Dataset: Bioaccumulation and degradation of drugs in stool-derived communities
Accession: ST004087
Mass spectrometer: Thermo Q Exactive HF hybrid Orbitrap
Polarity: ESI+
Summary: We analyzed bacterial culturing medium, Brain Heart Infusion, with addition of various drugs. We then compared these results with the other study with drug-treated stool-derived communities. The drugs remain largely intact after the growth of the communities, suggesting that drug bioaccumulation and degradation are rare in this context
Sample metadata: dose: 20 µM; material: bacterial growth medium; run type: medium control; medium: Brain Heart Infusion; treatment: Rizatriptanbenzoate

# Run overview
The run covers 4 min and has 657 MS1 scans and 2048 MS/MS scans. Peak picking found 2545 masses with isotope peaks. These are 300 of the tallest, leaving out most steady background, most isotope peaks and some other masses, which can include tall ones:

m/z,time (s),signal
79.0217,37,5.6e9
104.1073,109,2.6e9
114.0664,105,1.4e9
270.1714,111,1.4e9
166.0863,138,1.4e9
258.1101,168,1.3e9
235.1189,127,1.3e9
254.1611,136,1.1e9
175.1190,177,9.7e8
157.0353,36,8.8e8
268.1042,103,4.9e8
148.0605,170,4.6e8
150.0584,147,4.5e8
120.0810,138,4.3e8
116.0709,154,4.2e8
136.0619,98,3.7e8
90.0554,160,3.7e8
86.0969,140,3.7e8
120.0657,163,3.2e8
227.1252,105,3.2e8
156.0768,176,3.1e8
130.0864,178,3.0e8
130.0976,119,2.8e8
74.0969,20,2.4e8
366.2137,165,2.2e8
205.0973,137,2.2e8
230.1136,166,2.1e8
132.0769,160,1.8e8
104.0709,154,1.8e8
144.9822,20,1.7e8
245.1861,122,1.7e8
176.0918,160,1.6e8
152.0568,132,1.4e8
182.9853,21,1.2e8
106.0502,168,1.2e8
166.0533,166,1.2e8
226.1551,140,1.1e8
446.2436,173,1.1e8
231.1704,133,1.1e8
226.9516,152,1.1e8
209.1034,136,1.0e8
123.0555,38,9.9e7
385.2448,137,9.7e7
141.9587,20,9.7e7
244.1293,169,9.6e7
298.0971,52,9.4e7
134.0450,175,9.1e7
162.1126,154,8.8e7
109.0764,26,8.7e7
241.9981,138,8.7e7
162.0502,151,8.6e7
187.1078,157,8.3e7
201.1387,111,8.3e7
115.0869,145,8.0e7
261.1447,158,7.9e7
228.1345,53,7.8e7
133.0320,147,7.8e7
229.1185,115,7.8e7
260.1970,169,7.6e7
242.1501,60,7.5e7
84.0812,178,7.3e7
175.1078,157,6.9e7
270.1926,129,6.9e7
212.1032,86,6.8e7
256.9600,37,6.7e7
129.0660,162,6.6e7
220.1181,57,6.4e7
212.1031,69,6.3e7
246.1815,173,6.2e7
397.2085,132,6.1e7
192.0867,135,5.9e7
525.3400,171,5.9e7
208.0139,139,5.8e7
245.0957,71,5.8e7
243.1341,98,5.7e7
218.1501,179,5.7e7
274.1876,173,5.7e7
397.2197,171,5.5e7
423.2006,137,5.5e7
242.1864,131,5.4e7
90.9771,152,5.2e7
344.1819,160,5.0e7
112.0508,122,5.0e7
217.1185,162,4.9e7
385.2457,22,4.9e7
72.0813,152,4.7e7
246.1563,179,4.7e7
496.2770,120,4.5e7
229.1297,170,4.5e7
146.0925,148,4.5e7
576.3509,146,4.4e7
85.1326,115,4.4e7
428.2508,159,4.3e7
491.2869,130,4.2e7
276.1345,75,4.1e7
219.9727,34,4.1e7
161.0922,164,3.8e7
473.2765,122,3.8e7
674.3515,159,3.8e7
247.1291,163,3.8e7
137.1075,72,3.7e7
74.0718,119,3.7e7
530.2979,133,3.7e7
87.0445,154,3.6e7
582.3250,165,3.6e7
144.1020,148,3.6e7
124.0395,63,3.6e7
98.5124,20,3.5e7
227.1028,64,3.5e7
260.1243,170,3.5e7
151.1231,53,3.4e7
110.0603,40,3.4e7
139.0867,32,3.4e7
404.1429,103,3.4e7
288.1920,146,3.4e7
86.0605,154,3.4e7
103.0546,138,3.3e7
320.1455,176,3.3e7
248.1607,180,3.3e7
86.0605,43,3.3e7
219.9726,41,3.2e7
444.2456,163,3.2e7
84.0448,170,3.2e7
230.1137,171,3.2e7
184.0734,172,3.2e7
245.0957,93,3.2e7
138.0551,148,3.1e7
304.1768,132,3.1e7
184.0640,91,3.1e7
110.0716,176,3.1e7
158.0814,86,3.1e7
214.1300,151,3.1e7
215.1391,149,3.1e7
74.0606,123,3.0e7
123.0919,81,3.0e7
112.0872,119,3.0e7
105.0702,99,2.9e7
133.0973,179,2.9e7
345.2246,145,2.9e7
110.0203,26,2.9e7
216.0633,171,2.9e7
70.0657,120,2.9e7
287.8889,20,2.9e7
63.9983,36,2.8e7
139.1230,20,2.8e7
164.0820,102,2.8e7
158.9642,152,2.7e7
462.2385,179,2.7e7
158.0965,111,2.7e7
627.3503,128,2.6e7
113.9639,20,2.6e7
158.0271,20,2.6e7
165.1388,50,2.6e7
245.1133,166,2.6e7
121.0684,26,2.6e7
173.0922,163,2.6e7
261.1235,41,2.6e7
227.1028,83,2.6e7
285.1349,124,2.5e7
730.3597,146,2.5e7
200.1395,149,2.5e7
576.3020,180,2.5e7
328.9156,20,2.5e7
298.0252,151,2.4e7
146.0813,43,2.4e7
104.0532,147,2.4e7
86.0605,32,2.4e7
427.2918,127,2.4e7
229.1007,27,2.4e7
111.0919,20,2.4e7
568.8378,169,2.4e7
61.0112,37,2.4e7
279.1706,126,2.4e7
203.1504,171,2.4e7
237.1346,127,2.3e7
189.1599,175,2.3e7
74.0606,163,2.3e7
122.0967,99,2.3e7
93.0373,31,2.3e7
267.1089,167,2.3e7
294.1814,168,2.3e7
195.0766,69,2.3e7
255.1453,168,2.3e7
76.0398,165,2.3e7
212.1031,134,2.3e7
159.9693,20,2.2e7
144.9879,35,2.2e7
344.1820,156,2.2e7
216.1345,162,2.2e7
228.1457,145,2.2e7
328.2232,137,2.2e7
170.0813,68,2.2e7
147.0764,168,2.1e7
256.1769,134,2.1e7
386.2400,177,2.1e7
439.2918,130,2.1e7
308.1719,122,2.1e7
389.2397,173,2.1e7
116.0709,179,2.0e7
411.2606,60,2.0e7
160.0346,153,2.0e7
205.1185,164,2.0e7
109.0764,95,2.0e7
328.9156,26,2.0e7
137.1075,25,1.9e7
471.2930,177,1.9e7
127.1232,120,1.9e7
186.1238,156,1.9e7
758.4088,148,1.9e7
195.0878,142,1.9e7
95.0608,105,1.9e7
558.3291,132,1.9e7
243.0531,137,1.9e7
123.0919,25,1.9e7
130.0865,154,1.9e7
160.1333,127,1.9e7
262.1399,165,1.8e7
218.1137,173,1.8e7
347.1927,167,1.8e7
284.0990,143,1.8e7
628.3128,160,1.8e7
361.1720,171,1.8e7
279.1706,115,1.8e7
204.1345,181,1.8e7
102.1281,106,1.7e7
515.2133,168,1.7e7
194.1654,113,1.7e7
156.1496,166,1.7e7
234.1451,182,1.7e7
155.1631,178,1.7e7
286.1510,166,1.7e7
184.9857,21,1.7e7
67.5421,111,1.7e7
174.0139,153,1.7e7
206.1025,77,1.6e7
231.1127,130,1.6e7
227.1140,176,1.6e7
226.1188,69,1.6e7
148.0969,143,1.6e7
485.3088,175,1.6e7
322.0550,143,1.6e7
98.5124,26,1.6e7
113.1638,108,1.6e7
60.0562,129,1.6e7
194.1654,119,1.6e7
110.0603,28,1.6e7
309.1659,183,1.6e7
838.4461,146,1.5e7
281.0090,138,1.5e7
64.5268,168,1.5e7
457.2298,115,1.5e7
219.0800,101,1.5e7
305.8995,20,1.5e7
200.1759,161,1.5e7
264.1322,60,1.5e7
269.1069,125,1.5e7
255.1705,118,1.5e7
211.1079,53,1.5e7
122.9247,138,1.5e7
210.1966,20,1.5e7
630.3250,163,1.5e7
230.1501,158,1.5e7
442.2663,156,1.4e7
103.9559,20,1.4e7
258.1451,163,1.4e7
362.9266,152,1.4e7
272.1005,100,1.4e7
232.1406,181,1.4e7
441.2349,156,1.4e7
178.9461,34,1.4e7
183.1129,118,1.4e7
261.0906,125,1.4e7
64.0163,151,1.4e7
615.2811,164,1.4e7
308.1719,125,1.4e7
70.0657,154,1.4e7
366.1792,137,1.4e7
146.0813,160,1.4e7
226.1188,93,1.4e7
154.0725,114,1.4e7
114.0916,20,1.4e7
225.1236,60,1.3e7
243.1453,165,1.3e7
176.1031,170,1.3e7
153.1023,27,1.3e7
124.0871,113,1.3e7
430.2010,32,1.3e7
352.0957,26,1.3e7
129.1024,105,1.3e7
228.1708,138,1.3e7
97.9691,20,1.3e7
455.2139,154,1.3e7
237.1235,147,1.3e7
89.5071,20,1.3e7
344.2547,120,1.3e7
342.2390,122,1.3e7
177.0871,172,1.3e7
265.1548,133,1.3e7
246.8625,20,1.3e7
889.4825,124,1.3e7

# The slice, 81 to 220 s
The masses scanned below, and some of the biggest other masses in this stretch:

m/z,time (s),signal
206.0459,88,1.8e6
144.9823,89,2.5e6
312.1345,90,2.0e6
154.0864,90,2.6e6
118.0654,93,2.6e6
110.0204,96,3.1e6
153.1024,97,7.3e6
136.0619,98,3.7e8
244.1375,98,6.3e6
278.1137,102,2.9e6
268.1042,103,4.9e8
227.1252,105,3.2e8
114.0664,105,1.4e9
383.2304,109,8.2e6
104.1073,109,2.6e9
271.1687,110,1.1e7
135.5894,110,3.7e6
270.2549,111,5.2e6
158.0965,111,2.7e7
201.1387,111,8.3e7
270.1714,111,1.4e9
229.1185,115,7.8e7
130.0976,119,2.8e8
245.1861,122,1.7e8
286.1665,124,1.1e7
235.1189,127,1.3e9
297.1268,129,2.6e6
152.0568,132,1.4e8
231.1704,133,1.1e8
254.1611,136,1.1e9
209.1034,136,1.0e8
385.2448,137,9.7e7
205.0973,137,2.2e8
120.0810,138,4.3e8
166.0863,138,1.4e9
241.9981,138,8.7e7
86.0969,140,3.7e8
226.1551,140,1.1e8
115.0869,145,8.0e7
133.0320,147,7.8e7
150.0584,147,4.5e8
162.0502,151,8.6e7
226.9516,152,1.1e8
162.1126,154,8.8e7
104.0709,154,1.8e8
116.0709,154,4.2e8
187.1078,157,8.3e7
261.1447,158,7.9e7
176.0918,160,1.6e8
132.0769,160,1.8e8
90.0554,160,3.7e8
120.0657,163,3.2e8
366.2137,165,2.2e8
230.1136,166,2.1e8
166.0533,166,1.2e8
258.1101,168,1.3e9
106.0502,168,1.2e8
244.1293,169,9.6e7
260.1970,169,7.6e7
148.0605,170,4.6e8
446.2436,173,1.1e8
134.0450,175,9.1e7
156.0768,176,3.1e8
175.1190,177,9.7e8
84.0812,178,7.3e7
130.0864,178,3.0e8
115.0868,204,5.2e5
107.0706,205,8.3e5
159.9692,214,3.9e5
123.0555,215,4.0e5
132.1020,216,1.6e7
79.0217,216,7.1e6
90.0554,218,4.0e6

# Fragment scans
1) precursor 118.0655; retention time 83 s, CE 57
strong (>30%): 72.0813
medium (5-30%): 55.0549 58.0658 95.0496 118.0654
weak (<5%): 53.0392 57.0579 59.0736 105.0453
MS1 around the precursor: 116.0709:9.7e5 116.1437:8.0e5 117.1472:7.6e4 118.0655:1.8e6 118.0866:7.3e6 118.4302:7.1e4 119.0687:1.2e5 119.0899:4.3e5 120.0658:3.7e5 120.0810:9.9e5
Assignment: The ion is C8H8N+. This scan alone may not settle the call. Much of the strong signal is not assigned to this ion. The spectrum may be mixed.

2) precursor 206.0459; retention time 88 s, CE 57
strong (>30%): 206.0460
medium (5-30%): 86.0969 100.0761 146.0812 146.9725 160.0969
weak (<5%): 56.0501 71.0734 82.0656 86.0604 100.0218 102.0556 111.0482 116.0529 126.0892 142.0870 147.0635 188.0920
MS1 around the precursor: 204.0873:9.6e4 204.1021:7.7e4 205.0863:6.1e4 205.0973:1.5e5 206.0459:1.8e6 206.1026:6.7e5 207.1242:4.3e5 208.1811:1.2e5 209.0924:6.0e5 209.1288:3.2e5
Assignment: Likely choline sulfate, C[N+](C)(C)CCOS(=O)(=O)[O-] (C5H13NO4S, [M+Na]+).
Peak assignments: 206.0460 C5H13NNaO4S+ (precursor); 146.9725 C2H4NaO4S+ (C3H9N lost); 126.0892 C5H13NNaO+ (*OCC[N+](C)(C)C); 102.0556 C4H8NO2+; 100.0761 C5H10NO+; 100.0218 C4H6NS+; 86.0969 C5H12N+; 86.0604 C4H8NO+; 82.0656 C5H8N+; 56.0501 C3H6N+
Candidates for C5H13NO4S [M+Na]+, with the chance of each: 72% choline sulfate, C[N+](C)(C)CCOS(=O)(=O)[O-]; 28% none of these

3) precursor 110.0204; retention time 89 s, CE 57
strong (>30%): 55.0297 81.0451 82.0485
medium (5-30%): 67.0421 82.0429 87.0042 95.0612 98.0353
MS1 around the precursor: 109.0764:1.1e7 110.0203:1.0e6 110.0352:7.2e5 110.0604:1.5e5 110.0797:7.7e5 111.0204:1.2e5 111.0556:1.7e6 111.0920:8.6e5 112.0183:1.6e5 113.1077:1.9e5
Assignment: Reads as inorganic or metal-containing ion. This scan alone may not settle the call. The spectrum may be mixed.

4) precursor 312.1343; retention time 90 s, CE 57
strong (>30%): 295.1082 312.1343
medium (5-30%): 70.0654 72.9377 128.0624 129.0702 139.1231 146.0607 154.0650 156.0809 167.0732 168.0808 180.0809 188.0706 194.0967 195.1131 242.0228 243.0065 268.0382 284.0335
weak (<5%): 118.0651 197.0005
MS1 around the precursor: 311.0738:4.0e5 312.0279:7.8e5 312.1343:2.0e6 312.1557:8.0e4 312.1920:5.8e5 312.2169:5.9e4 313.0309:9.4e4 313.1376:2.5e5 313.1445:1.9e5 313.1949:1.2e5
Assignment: Best ion formula, uncertain: C17H18N3O3+. This spectrum alone may not be enough to confirm it.
Peak assignments: 312.1343 C17H18N3O3+ (precursor); 295.1082 C17H15N2O3+ (NH3 lost); 194.0967 C14H12N+; 188.0706 C11H10NO2+; 180.0809 C13H10N+; 168.0808 C12H10N+; 167.0732 C12H9N+•; 156.0809 C11H10N+; 154.0650 C11H8N+; 146.0607 C9H8NO+; 129.0702 C10H9+; 128.0624 C10H8+•; 118.0651 C8H8N+; 70.0654 C4H8N+

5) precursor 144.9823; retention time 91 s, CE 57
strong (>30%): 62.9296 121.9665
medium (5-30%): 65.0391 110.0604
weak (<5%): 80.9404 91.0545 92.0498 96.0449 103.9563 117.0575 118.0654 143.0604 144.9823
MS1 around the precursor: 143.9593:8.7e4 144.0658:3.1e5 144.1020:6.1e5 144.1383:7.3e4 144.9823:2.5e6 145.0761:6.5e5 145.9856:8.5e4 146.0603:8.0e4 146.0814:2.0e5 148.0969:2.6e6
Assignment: Reads as inorganic or metal-containing ion. This scan alone may not settle the call.

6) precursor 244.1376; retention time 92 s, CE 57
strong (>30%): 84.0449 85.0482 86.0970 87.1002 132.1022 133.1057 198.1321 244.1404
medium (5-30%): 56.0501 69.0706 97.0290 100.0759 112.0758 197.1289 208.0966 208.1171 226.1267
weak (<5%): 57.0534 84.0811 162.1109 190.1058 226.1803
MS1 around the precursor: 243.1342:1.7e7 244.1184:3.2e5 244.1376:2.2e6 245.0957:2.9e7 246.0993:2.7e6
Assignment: The ion is C11H19N2O4+. The selected precursor is its M+1 isotope peak.

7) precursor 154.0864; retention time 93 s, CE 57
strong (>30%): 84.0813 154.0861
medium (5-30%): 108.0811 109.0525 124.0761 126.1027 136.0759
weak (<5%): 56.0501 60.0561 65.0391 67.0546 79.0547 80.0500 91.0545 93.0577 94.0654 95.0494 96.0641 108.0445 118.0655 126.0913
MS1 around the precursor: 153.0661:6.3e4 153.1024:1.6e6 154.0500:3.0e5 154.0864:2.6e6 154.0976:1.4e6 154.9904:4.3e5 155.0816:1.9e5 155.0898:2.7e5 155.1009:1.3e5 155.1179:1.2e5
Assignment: Likely formula C8H11NO2 ([M+H]+, ion C8H12NO2+).
Peak assignments: 154.0861 C8H12NO2+ (precursor); 136.0759 C8H10NO+ (H2O lost); 126.0913 C7H12NO+ (CO lost); 124.0761 C7H10NO+ (CH2O lost); 108.0811 C7H10N+ (CH2O2 lost); 108.0445 C6H6NO+ (C2H6O lost); 95.0494 C6H7O+ (C2H5NO lost); 84.0813 C5H10N+ (C3H2O2 lost); 80.0500 C5H6N+ (C3H6O2 lost); 67.0546 C5H7+ (C3H5NO2 lost); 56.0501 C3H6N+ (C5H6O2 lost)

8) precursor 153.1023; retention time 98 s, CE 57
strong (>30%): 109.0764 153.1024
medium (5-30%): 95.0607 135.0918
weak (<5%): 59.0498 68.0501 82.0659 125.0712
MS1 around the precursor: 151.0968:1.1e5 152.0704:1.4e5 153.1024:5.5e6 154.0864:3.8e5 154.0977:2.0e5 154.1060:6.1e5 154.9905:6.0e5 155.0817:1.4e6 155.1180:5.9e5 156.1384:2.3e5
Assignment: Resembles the [M+H]+ spectrum of 3-(1H-imidazol-4-yl)-2-methylpropanoic acid (CC(Cc1cnc[nH]1)C(=O)O, m/z 155.0815); the precursor differs by +CH2 -O. Ion C8H13N2O+, neutral C8H12N2O. Treat the relationship as a lead only.
Peak assignments: 153.1024 C8H13N2O+ (precursor); 135.0918 C8H11N2+ (H2O lost); 125.0712 C6H9N2O+ (C2H4 lost); 109.0764 C6H9N2+ (C2H4O lost); 95.0607 C5H7N2+ (C3H6O lost); 82.0659 C5H8N+ (C3H5NO lost); 68.0501 C4H6N+ (C4H7NO lost)

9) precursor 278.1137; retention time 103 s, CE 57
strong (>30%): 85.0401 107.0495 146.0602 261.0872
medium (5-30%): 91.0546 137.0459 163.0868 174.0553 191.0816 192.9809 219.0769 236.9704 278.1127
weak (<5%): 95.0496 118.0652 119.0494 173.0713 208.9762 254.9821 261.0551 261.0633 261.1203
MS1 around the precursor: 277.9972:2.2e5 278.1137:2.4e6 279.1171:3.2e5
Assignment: Likely formula C13H15N3O4 ([M+H]+, ion C13H16N3O4+).
Peak assignments: 278.1127 C13H16N3O4+ (precursor); 261.0872 C13H13N2O4+ (NH3 lost); 219.0769 C11H11N2O3+ (C2H5NO lost); 191.0816 C10H11N2O2+ (C3H5NO2 lost); 174.0553 C10H8NO2+; 163.0868 C9H11N2O+; 146.0602 C9H8NO+; 107.0495 C7H7O+; 95.0496 C6H7O+; 91.0546 C7H7+; 85.0401 C3H5N2O+
Candidates for C13H15N3O4 [M+H]+, with the chance of each: 15% NC(=O)CC1NC(=O)C(Cc2ccc(O)cc2)NC1=O (in silico); 85% none of these

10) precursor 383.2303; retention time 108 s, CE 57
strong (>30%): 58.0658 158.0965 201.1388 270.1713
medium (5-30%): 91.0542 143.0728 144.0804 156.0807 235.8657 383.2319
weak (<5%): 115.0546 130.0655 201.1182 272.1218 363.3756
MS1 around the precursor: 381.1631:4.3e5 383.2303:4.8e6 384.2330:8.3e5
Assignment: Small ions: 158.0965 C11H12N+, 91.0542 C7H7+, 58.0658 C3H8N+. No confident formula. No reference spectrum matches.

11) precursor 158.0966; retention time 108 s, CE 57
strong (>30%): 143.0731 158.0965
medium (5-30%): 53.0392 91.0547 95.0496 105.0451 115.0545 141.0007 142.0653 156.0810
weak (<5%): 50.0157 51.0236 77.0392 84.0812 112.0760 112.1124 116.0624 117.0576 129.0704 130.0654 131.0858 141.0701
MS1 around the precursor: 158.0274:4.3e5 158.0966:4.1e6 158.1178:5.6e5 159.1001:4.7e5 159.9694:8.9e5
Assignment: Likely formula C11H11N ([M+H]+, ion C11H12N+).
Peak assignments: 158.0965 C11H12N+ (precursor); 143.0731 C10H9N+•; 142.0653 C10H8N+ (CH4 lost); 131.0858 C10H11+ (HCN lost); 130.0654 C9H8N+ (C2H4 lost); 117.0576 C8H7N+•; 115.0545 C9H7+ (C2H5N lost); 91.0547 C7H7+ (C4H5N lost); 77.0392 C6H5+ (C5H7N lost); 53.0392 C4H5+; 51.0236 C4H3+

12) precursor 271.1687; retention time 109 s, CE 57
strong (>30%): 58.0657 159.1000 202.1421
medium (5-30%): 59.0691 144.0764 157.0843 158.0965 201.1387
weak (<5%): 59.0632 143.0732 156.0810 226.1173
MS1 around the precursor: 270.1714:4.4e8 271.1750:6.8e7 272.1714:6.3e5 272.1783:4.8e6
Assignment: Small ions: 58.0657 C3H8N+. No confident formula. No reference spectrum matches. The spectrum may be mixed.

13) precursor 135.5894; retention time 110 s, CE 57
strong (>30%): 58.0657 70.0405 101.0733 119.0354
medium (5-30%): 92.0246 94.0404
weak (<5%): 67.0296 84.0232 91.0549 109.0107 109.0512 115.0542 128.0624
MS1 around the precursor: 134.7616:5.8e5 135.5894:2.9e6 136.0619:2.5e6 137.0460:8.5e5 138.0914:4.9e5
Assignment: No confident formula. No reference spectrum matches.

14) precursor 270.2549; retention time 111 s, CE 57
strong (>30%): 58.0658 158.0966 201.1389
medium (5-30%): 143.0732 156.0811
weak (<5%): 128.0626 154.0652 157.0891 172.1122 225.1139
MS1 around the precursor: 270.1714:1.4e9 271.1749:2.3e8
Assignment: Small ions: 58.0658 C3H8N+. No confident formula. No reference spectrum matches. The spectrum may be mixed.

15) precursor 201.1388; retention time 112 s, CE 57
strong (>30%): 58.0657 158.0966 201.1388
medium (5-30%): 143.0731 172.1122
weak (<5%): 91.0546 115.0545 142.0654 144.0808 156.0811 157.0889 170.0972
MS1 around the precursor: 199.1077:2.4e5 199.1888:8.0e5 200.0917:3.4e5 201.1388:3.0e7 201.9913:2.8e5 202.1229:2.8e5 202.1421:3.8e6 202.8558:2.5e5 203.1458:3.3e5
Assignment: The ion is C13H17N2+. Likely class: Indoles and derivatives.
Peak assignments: 201.1388 C13H17N2+ (precursor); 172.1122 C12H14N+ (CH3N lost); 158.0966 C11H12N+ (C2H5N lost); 156.0811 C11H10N+ (C2H7N lost); 143.0731 C10H9N+•; 58.0657 C3H8N+

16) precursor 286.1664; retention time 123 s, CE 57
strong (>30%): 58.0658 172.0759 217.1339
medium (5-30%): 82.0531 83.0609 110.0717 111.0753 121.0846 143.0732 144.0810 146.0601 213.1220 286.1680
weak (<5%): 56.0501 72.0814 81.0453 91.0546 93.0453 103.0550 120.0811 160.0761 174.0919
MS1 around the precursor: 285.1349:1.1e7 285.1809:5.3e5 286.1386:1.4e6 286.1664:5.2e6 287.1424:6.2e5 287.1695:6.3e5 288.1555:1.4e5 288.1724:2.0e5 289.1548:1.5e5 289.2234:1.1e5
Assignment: Likely formula C15H19N5O ([M+H]+, ion C15H20N5O+).
Peak assignments: 286.1680 C15H20N5O+ (precursor); 217.1339 C13H17N2O+ (C2H3N3 lost); 172.0759 C11H10NO+; 146.0601 C9H8NO+; 144.0810 C10H10N+; 143.0732 C10H9N+•; 120.0811 C8H10N+; 110.0717 C5H8N3+; 93.0453 C5H5N2+; 83.0609 C4H7N2+; 72.0814 C4H10N+; 58.0658 C3H8N+
Candidates for C15H19N5O [M+H]+, with the chance of each: 14% CN(C)CCc1c[nH]c2cc(O)c(Cn3cncn3)cc12; 4% CN(C)CCc1c[nH]c2ccc(Cn3cncn3)c(O)c12 (in silico); 3% CN(C)CCc1cc2c(O)c(Cn3cncn3)ccc2[nH]1 (in silico); 3% CN(C)CCc1c[nH]c2ccc(C(O)n3cncn3)cc12 (in silico); 3% CN(C)CCc1c[nH]c2c(O)cc(Cn3cncn3)cc12 (in silico); 73% none of these

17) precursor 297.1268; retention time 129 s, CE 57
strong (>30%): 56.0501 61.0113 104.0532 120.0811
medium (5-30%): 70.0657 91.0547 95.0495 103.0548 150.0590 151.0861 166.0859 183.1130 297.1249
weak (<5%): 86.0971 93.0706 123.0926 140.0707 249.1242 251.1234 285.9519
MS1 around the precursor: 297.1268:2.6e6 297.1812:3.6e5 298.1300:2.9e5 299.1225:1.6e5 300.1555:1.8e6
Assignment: Likely H-Phe-Met-OH, CSCCC(NC(=O)C(N)Cc1ccccc1)C(=O)O or a close isomer (C14H20N2O3S, [M+H]+).
Peak assignments: 297.1249 C14H21N2O3S+ (precursor); 249.1242 C13H17N2O3+ (CH4S lost); 183.1130 C9H15N2O2+; 166.0859 C9H12NO2+; 151.0861 C8H11N2O+; 150.0590 C5H12NO2S+; 120.0811 C8H10N+; 104.0532 C4H10NS+; 103.0548 C8H7+; 95.0495 C6H7O+; 91.0547 C7H7+; 70.0657 C4H8N+; 61.0113 C2H5S+; 56.0501 C3H6N+

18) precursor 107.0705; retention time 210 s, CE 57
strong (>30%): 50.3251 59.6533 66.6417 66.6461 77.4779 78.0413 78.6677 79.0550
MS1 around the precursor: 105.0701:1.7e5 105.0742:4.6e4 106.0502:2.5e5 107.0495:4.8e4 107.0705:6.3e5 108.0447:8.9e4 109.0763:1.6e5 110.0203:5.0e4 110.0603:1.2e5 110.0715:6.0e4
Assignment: Best ion formula, uncertain: C4H11O3+. Possibly formed in the source. Much of the strong signal is not assigned to this ion.

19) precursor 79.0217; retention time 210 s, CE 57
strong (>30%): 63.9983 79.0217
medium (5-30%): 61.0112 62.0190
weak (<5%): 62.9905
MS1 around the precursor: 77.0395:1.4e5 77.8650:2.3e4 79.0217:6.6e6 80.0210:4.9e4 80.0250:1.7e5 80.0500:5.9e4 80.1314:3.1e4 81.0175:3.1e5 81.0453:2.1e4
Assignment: [M+H]+ of C2H6OS: Dimethyl sulfoxide, C[S+](C)[O-].
Peak assignments: 79.0217 C2H7OS+ (precursor); 61.0112 C2H5S+ (H2O lost)
Candidates for C2H6OS [M+H]+, with the chance of each: 90% Dimethyl sulfoxide, C[S+](C)[O-]; 10% none of these

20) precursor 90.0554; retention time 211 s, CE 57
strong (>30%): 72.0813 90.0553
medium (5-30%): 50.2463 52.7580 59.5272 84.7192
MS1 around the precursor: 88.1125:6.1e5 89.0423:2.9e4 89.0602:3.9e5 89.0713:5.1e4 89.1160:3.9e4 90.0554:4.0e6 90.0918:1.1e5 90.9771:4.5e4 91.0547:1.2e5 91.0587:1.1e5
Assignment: The ion is C3H8NO2+. This scan alone may not settle the call. Much of the strong signal is not assigned to this ion.

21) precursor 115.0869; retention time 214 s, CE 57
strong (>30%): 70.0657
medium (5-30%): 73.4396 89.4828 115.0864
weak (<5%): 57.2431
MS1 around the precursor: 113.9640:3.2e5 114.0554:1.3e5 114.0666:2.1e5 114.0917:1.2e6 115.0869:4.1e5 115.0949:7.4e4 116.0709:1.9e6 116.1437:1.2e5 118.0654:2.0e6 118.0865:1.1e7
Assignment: The ion is C5H11N2O+. Likely class: Carboxylic acids and derivatives. This scan alone may not settle the call.
Peak assignments: 115.0864 C5H11N2O+ (precursor); 70.0657 C4H8N+ (CH3NO lost)

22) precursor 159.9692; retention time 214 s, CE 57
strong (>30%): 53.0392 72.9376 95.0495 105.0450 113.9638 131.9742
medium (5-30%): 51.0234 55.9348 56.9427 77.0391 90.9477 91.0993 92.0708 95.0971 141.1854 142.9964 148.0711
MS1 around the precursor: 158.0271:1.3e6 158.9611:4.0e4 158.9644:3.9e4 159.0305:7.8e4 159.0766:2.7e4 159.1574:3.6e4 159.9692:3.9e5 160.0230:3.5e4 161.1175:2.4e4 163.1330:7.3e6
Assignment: Probably not a sample metabolite as such: iron adduct ion, FeC3H6NO3+.

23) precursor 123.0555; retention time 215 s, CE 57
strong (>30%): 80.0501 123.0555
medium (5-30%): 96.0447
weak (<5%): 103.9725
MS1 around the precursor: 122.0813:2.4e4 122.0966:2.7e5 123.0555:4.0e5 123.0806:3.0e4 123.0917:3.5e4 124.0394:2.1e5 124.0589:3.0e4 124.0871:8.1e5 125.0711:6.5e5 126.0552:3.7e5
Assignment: Tentatively Nicotinamide, NC(=O)c1cccnc1 or a related isomer (C6H6N2O, [M+H]+).
Peak assignments: 123.0555 C6H7N2O+ (precursor); 96.0447 C5H6NO+ (HCN lost); 80.0501 C5H6N+ (HNCO lost)
Candidates for C6H6N2O [M+H]+, with the chance of each: 48% Nicotinamide, NC(=O)c1cccnc1; 20% Isonicotinamide, NC(=O)c1ccncc1; 32% none of these

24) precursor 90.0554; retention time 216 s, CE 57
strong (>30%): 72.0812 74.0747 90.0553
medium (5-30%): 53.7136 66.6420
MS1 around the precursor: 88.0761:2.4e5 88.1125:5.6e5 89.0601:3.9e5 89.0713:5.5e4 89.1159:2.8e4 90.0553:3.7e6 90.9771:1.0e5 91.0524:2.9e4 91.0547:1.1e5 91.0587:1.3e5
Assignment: The ion is C3H8NO2+. This scan alone may not settle the call. Much of the strong signal is not assigned to this ion.

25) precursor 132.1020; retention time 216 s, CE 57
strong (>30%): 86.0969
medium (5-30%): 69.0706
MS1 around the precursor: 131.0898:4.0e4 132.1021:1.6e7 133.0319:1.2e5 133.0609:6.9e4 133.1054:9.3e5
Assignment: Likely formula C6H13NO2 ([M+H]+, ion C6H14NO2+).
Peak assignments: 86.0969 C5H12N+ (CH2O2 lost); 69.0706 C5H9+ (CH5NO2 lost)
Candidates for C6H13NO2 [M+H]+, with the chance of each: 34% Leucine, CC(C)CC(N)C(=O)O; 10% Isoleucine, CCC(C)C(N)C(=O)O; 3% Norleucine, CCCCC(N)C(=O)O; 53% none of these

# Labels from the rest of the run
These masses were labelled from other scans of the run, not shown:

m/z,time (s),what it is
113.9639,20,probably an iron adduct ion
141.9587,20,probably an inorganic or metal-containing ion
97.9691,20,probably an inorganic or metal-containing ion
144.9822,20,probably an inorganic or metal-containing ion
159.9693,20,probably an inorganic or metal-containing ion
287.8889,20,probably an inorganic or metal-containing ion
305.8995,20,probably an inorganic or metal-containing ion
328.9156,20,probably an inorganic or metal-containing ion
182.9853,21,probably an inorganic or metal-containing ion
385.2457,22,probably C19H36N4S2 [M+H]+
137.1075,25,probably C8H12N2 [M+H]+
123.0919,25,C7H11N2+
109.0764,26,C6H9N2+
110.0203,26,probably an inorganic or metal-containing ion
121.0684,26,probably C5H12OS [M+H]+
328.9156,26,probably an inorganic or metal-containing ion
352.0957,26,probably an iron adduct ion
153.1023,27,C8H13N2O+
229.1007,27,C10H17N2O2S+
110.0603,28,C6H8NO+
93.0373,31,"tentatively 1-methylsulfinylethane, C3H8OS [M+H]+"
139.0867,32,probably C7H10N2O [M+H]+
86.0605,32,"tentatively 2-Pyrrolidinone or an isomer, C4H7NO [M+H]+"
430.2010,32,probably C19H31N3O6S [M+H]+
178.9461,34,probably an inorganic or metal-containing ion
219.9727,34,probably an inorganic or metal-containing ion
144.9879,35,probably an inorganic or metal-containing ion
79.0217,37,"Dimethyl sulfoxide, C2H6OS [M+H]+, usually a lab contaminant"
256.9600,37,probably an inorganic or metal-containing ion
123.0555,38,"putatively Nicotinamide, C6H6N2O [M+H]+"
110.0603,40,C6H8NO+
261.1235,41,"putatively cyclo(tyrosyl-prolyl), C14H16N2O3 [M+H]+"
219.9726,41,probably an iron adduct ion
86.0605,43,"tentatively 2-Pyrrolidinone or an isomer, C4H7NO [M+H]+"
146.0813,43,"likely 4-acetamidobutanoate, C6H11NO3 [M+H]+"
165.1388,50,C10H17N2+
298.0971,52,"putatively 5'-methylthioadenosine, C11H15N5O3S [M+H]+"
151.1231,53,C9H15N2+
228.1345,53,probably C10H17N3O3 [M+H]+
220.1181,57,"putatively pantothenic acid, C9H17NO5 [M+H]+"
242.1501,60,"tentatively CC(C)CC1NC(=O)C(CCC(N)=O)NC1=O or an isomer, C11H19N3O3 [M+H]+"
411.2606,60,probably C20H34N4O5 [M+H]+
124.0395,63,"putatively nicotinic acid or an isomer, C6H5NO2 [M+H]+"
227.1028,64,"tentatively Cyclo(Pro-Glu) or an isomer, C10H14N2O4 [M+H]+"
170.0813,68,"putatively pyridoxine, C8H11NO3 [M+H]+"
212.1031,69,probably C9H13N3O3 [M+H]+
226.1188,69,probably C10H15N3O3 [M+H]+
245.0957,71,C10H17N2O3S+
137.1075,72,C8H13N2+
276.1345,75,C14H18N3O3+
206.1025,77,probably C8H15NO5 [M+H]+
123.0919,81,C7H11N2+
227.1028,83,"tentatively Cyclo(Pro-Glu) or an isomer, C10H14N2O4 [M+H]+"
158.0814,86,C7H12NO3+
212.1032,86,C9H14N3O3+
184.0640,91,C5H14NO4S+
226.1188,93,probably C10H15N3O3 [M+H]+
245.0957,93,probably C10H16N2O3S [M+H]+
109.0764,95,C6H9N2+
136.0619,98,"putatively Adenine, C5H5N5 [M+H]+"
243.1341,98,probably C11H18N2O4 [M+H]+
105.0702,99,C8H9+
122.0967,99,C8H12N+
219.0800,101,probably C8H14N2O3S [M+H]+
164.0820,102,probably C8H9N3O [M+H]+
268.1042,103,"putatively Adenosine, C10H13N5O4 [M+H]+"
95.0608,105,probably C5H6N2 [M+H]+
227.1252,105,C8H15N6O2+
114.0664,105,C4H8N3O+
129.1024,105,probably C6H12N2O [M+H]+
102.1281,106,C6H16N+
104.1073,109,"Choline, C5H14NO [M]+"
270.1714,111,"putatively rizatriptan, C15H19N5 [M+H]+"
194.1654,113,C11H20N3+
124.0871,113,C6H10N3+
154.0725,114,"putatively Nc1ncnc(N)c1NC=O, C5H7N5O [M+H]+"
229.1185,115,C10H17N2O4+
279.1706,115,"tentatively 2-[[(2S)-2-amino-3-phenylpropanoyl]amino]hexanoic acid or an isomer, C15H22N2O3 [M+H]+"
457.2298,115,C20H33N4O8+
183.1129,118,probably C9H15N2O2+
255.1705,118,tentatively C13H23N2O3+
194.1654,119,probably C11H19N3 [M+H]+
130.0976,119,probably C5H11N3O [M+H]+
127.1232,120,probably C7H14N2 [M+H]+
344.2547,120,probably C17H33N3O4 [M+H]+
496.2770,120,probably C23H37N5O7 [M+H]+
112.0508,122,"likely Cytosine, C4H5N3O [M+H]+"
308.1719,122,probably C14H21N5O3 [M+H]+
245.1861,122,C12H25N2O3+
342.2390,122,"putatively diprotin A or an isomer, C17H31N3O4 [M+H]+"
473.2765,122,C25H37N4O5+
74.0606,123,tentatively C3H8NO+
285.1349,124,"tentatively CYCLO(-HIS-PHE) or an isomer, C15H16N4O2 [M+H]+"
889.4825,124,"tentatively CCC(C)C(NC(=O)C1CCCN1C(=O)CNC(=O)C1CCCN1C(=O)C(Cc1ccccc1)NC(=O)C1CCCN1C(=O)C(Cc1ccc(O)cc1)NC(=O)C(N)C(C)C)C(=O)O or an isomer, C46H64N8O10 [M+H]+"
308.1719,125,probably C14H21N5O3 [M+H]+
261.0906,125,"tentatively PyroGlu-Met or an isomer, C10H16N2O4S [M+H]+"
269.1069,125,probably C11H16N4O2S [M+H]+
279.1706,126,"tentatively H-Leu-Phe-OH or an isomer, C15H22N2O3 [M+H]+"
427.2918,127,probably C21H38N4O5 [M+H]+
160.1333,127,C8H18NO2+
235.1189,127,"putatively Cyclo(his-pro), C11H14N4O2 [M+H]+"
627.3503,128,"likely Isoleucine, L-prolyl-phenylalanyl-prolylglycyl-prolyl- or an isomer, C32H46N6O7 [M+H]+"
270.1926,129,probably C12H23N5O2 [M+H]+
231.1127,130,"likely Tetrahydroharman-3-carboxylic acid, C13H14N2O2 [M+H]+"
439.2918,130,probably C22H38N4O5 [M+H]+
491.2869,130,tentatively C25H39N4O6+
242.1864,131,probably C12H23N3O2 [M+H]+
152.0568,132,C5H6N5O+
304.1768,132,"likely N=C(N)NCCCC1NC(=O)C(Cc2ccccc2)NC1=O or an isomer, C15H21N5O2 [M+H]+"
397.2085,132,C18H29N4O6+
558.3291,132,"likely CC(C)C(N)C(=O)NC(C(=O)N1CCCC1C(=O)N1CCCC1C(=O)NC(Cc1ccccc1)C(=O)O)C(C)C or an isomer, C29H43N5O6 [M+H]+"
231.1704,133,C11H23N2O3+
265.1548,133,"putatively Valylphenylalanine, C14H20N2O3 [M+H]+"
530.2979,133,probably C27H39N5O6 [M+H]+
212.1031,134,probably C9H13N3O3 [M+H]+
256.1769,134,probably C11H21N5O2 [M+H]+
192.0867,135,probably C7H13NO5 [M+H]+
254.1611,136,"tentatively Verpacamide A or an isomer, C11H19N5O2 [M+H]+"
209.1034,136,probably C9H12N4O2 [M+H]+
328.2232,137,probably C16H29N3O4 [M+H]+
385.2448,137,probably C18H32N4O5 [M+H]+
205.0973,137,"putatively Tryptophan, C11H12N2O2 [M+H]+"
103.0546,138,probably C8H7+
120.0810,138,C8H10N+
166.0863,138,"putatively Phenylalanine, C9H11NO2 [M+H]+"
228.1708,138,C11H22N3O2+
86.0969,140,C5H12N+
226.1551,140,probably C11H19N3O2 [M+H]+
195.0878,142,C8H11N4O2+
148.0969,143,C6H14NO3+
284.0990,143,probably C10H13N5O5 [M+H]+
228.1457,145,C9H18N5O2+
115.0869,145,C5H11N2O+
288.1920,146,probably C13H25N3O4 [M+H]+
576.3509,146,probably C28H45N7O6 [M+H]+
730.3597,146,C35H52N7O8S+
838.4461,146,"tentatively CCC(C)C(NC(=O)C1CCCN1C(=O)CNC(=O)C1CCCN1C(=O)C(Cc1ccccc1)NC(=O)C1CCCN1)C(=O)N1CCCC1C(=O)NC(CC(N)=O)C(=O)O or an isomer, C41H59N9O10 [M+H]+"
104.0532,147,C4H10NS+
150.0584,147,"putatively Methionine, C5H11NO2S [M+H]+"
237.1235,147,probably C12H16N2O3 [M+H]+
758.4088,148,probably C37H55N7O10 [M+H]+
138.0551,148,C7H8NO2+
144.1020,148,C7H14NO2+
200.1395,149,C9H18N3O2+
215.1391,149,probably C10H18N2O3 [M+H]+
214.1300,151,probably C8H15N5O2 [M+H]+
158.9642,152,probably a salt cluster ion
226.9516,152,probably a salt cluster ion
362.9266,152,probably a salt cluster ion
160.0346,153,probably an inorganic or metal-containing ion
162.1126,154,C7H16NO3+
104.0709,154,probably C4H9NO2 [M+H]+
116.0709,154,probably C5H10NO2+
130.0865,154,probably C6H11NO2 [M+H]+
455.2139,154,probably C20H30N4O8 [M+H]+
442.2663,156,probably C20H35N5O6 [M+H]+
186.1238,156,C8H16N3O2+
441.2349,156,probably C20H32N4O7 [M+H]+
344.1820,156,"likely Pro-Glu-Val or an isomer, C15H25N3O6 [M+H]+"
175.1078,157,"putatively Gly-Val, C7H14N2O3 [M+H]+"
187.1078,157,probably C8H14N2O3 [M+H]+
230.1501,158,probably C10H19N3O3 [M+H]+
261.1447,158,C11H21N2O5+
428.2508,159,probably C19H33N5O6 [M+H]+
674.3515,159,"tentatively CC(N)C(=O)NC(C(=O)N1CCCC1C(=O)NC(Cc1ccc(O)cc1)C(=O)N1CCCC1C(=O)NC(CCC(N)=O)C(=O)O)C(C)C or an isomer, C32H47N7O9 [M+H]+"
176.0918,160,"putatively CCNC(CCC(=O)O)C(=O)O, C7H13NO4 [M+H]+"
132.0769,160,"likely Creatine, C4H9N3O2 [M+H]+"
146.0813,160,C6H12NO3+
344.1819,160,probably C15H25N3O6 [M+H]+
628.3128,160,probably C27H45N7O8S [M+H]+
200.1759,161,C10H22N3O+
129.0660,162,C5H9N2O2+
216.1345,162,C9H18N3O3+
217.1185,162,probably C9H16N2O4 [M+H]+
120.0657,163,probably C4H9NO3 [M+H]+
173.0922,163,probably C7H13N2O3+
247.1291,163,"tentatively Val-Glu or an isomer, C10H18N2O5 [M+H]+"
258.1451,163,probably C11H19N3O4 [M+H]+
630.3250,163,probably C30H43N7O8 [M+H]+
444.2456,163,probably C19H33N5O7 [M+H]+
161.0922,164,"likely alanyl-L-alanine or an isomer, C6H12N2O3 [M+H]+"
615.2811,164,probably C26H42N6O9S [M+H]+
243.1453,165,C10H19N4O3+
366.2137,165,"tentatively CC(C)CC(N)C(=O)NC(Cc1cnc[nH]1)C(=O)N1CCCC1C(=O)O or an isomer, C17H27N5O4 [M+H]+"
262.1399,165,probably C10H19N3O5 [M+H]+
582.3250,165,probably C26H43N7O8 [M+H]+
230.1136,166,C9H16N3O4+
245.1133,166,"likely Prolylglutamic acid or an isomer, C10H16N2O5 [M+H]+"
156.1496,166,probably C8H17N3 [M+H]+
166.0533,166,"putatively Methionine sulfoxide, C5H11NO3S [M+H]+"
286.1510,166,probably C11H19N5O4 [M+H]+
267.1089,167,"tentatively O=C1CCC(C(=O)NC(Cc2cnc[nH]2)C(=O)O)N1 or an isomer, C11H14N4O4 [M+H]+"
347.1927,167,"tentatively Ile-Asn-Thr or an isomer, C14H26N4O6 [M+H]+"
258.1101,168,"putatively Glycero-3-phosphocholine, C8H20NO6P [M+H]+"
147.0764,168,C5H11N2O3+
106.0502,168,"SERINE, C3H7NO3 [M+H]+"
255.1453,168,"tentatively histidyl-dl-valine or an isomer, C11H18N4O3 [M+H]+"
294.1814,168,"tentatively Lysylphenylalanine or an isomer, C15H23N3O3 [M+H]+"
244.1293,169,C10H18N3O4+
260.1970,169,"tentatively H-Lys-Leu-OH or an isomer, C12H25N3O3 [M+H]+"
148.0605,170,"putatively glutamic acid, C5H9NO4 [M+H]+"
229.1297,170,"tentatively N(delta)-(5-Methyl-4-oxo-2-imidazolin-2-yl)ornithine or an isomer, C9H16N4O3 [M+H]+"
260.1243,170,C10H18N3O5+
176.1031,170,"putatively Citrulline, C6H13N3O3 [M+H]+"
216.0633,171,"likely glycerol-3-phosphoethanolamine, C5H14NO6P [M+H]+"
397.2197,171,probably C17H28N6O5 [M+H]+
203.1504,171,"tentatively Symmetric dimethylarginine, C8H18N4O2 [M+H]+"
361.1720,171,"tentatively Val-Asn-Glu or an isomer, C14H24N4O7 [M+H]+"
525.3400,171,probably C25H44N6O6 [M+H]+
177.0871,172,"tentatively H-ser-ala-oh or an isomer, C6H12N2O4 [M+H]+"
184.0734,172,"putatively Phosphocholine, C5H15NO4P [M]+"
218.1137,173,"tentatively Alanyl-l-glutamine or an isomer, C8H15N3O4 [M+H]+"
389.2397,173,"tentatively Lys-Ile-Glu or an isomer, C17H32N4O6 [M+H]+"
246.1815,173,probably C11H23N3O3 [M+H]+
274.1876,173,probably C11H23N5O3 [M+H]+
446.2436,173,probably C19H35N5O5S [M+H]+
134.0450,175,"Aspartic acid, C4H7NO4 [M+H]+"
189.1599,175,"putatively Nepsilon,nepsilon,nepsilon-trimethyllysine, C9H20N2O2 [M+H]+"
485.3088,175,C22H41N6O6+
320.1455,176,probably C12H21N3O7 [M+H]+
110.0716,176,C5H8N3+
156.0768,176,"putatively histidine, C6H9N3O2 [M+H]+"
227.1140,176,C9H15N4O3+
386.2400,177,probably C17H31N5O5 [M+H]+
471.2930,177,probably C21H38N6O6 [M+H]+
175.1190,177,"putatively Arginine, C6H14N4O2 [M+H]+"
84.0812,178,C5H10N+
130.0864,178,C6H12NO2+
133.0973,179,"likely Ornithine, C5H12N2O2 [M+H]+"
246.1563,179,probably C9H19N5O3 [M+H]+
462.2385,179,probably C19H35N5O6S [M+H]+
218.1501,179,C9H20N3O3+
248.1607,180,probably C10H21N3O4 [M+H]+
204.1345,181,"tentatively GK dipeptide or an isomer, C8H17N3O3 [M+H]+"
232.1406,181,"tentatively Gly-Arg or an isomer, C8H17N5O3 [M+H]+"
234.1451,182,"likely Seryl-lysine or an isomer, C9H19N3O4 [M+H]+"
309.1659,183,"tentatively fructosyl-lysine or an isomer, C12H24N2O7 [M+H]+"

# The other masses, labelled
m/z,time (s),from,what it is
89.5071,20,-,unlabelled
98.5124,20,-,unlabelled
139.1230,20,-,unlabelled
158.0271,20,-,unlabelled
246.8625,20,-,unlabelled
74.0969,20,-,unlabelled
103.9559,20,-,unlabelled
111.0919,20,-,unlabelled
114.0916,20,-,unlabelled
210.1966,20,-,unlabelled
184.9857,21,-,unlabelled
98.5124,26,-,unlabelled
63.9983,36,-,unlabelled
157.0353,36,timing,"probably [2M+H]+ of the molecule that gives 79.0217 (Dimethyl sulfoxide), usually a lab contaminant"
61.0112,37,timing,"probably [M+H-H2O]+ of the molecule that gives 79.0217 (Dimethyl sulfoxide), usually a lab contaminant"
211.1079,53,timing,probably [M+H-NH3]+ of the molecule that gives 228.1345 (C10H17N3O3)
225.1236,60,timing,probably [M+H-NH3]+ of the molecule that gives 242.1501 (tentatively CC(C)CC1NC(=O)C(CCC(N)=O)NC1=O or an isomer)
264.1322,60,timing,probably [M+Na]+ of the molecule that gives 242.1501 (tentatively CC(C)CC1NC(=O)C(CCC(N)=O)NC1=O or an isomer)
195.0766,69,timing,probably [M+H-NH3]+ of the molecule that gives 212.1031 (C9H13N3O3)
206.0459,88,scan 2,"likely choline sulfate, C5H13NO4S [M+Na]+"
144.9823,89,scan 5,probably an inorganic or metal-containing ion
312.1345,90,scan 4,tentatively C17H18N3O3+
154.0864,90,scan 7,probably C8H11NO2 [M+H]+
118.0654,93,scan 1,probably C8H8N+ (the spectrum may be mixed)
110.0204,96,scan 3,probably an inorganic or metal-containing ion
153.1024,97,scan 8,probably C8H12N2O [M+H]+
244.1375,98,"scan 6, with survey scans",probably an isotope peak of 243.1341
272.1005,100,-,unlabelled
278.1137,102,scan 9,probably C13H15N3O4 [M+H]+
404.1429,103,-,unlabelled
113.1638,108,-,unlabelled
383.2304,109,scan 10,unlabelled
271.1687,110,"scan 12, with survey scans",probably an isotope peak of 270.1714
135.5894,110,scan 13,unlabelled
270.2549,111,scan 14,unlabelled
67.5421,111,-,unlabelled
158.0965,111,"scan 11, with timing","C11H12N+, probably an in-source fragment of the molecule that gives 201.1387 (C13H17N2+)"
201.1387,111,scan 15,C13H17N2+
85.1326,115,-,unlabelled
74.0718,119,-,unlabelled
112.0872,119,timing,probably [M+H-H2O]+ of the molecule that gives 130.0976 (C5H11N3O)
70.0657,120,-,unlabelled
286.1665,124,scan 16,probably C15H19N5O [M+H]+
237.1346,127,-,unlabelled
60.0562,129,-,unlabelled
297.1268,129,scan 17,"likely H-Phe-Met-OH or an isomer, C14H20N2O3S [M+H]+"
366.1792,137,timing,probably [M+K]+ of the molecule that gives 328.2232 (C16H29N3O4)
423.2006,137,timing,probably [M+K]+ of the molecule that gives 385.2448 (C18H32N4O5)
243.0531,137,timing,probably [M+K]+ of the molecule that gives 205.0973 (putatively Tryptophan)
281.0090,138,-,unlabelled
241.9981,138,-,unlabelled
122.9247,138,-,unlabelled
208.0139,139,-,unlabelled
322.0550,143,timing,probably [M+K]+ of the molecule that gives 284.0990 (C10H13N5O5)
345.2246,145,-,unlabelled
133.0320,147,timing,probably [M+H-NH3]+ of the molecule that gives 150.0584 (putatively Methionine)
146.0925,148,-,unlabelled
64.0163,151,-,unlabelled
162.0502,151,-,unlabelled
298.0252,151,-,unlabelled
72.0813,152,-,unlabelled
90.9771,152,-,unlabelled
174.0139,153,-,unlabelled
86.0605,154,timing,probably [M+H-H2O]+ of the molecule that gives 104.0709 (C4H9NO2)
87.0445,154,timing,probably [M+H-NH3]+ of the molecule that gives 104.0709 (C4H9NO2)
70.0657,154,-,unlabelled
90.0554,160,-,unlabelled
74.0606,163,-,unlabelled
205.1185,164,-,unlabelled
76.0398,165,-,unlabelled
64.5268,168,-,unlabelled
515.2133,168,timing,probably [2M+H]+ of the molecule that gives 258.1101 (putatively Glycero-3-phosphocholine)
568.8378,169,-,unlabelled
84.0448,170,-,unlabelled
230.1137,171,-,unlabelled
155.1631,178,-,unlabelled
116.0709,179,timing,probably [M+H-NH3]+ of the molecule that gives 133.0973 (likely Ornithine)
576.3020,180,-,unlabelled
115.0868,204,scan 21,probably C5H11N2O+
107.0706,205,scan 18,tentatively C4H11O3+ (the spectrum may be mixed)
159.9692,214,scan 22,probably an iron adduct ion
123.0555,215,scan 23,"tentatively Nicotinamide or an isomer, C6H6N2O [M+H]+"
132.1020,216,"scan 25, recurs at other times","probably C6H13NO2 [M+H]+ (perhaps background, or a peak's tail)"
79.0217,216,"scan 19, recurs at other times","Dimethyl sulfoxide, C2H6OS [M+H]+, usually a lab contaminant (perhaps background, or a peak's tail)"
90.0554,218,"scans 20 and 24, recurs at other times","probably C3H8NO2+ (the spectrum may be mixed) (perhaps background, or a peak's tail)"

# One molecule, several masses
- At 37 s, 3 masses probably come from one molecule, Dimethyl sulfoxide (C2H6OS), usually a lab contaminant: 79.0217 [M+H]+, 61.0112 [M+H-H2O]+ and 157.0353 [2M+H]+.
- At 53 s, 2 masses probably come from one molecule, C10H17N3O3: 228.1345 [M+H]+ and 211.1079 [M+H-NH3]+.
- At 60 s, 3 masses probably come from one molecule, tentatively CC(C)CC1NC(=O)C(CCC(N)=O)NC1=O or an isomer (C11H19N3O3): 242.1501 [M+H]+, 264.1322 [M+Na]+ and 225.1236 [M+H-NH3]+.
- At 69 s, 2 masses probably come from one molecule, C9H13N3O3: 212.1031 [M+H]+ and 195.0766 [M+H-NH3]+.
- At 119 s, 2 masses probably come from one molecule, C5H11N3O: 130.0976 [M+H]+ and 112.0872 [M+H-H2O]+.
- At 137 s, 2 masses probably come from one molecule, C16H29N3O4: 328.2232 [M+H]+ and 366.1792 [M+K]+.
- At 137 s, 2 masses probably come from one molecule, C18H32N4O5: 385.2448 [M+H]+ and 423.2006 [M+K]+.
- At 137 s, 2 masses probably come from one molecule, putatively Tryptophan (C11H12N2O2): 205.0973 [M+H]+ and 243.0531 [M+K]+.
- At 143 s, 2 masses probably come from one molecule, C10H13N5O5: 284.0990 [M+H]+ and 322.0550 [M+K]+.
- At 147 s, 2 masses probably come from one molecule, putatively Methionine (C5H11NO2S): 150.0584 [M+H]+ and 133.0320 [M+H-NH3]+.
- At 154 s, 3 masses probably come from one molecule, C4H9NO2: 104.0709 [M+H]+, 86.0605 [M+H-H2O]+ and 87.0445 [M+H-NH3]+.
- At 168 s, 2 masses probably come from one molecule, putatively Glycero-3-phosphocholine (C8H20NO6P): 258.1101 [M+H]+ and 515.2133 [2M+H]+.
- At 179 s, 2 masses probably come from one molecule, likely Ornithine (C5H12N2O2): 133.0973 [M+H]+ and 116.0709 [M+H-NH3]+.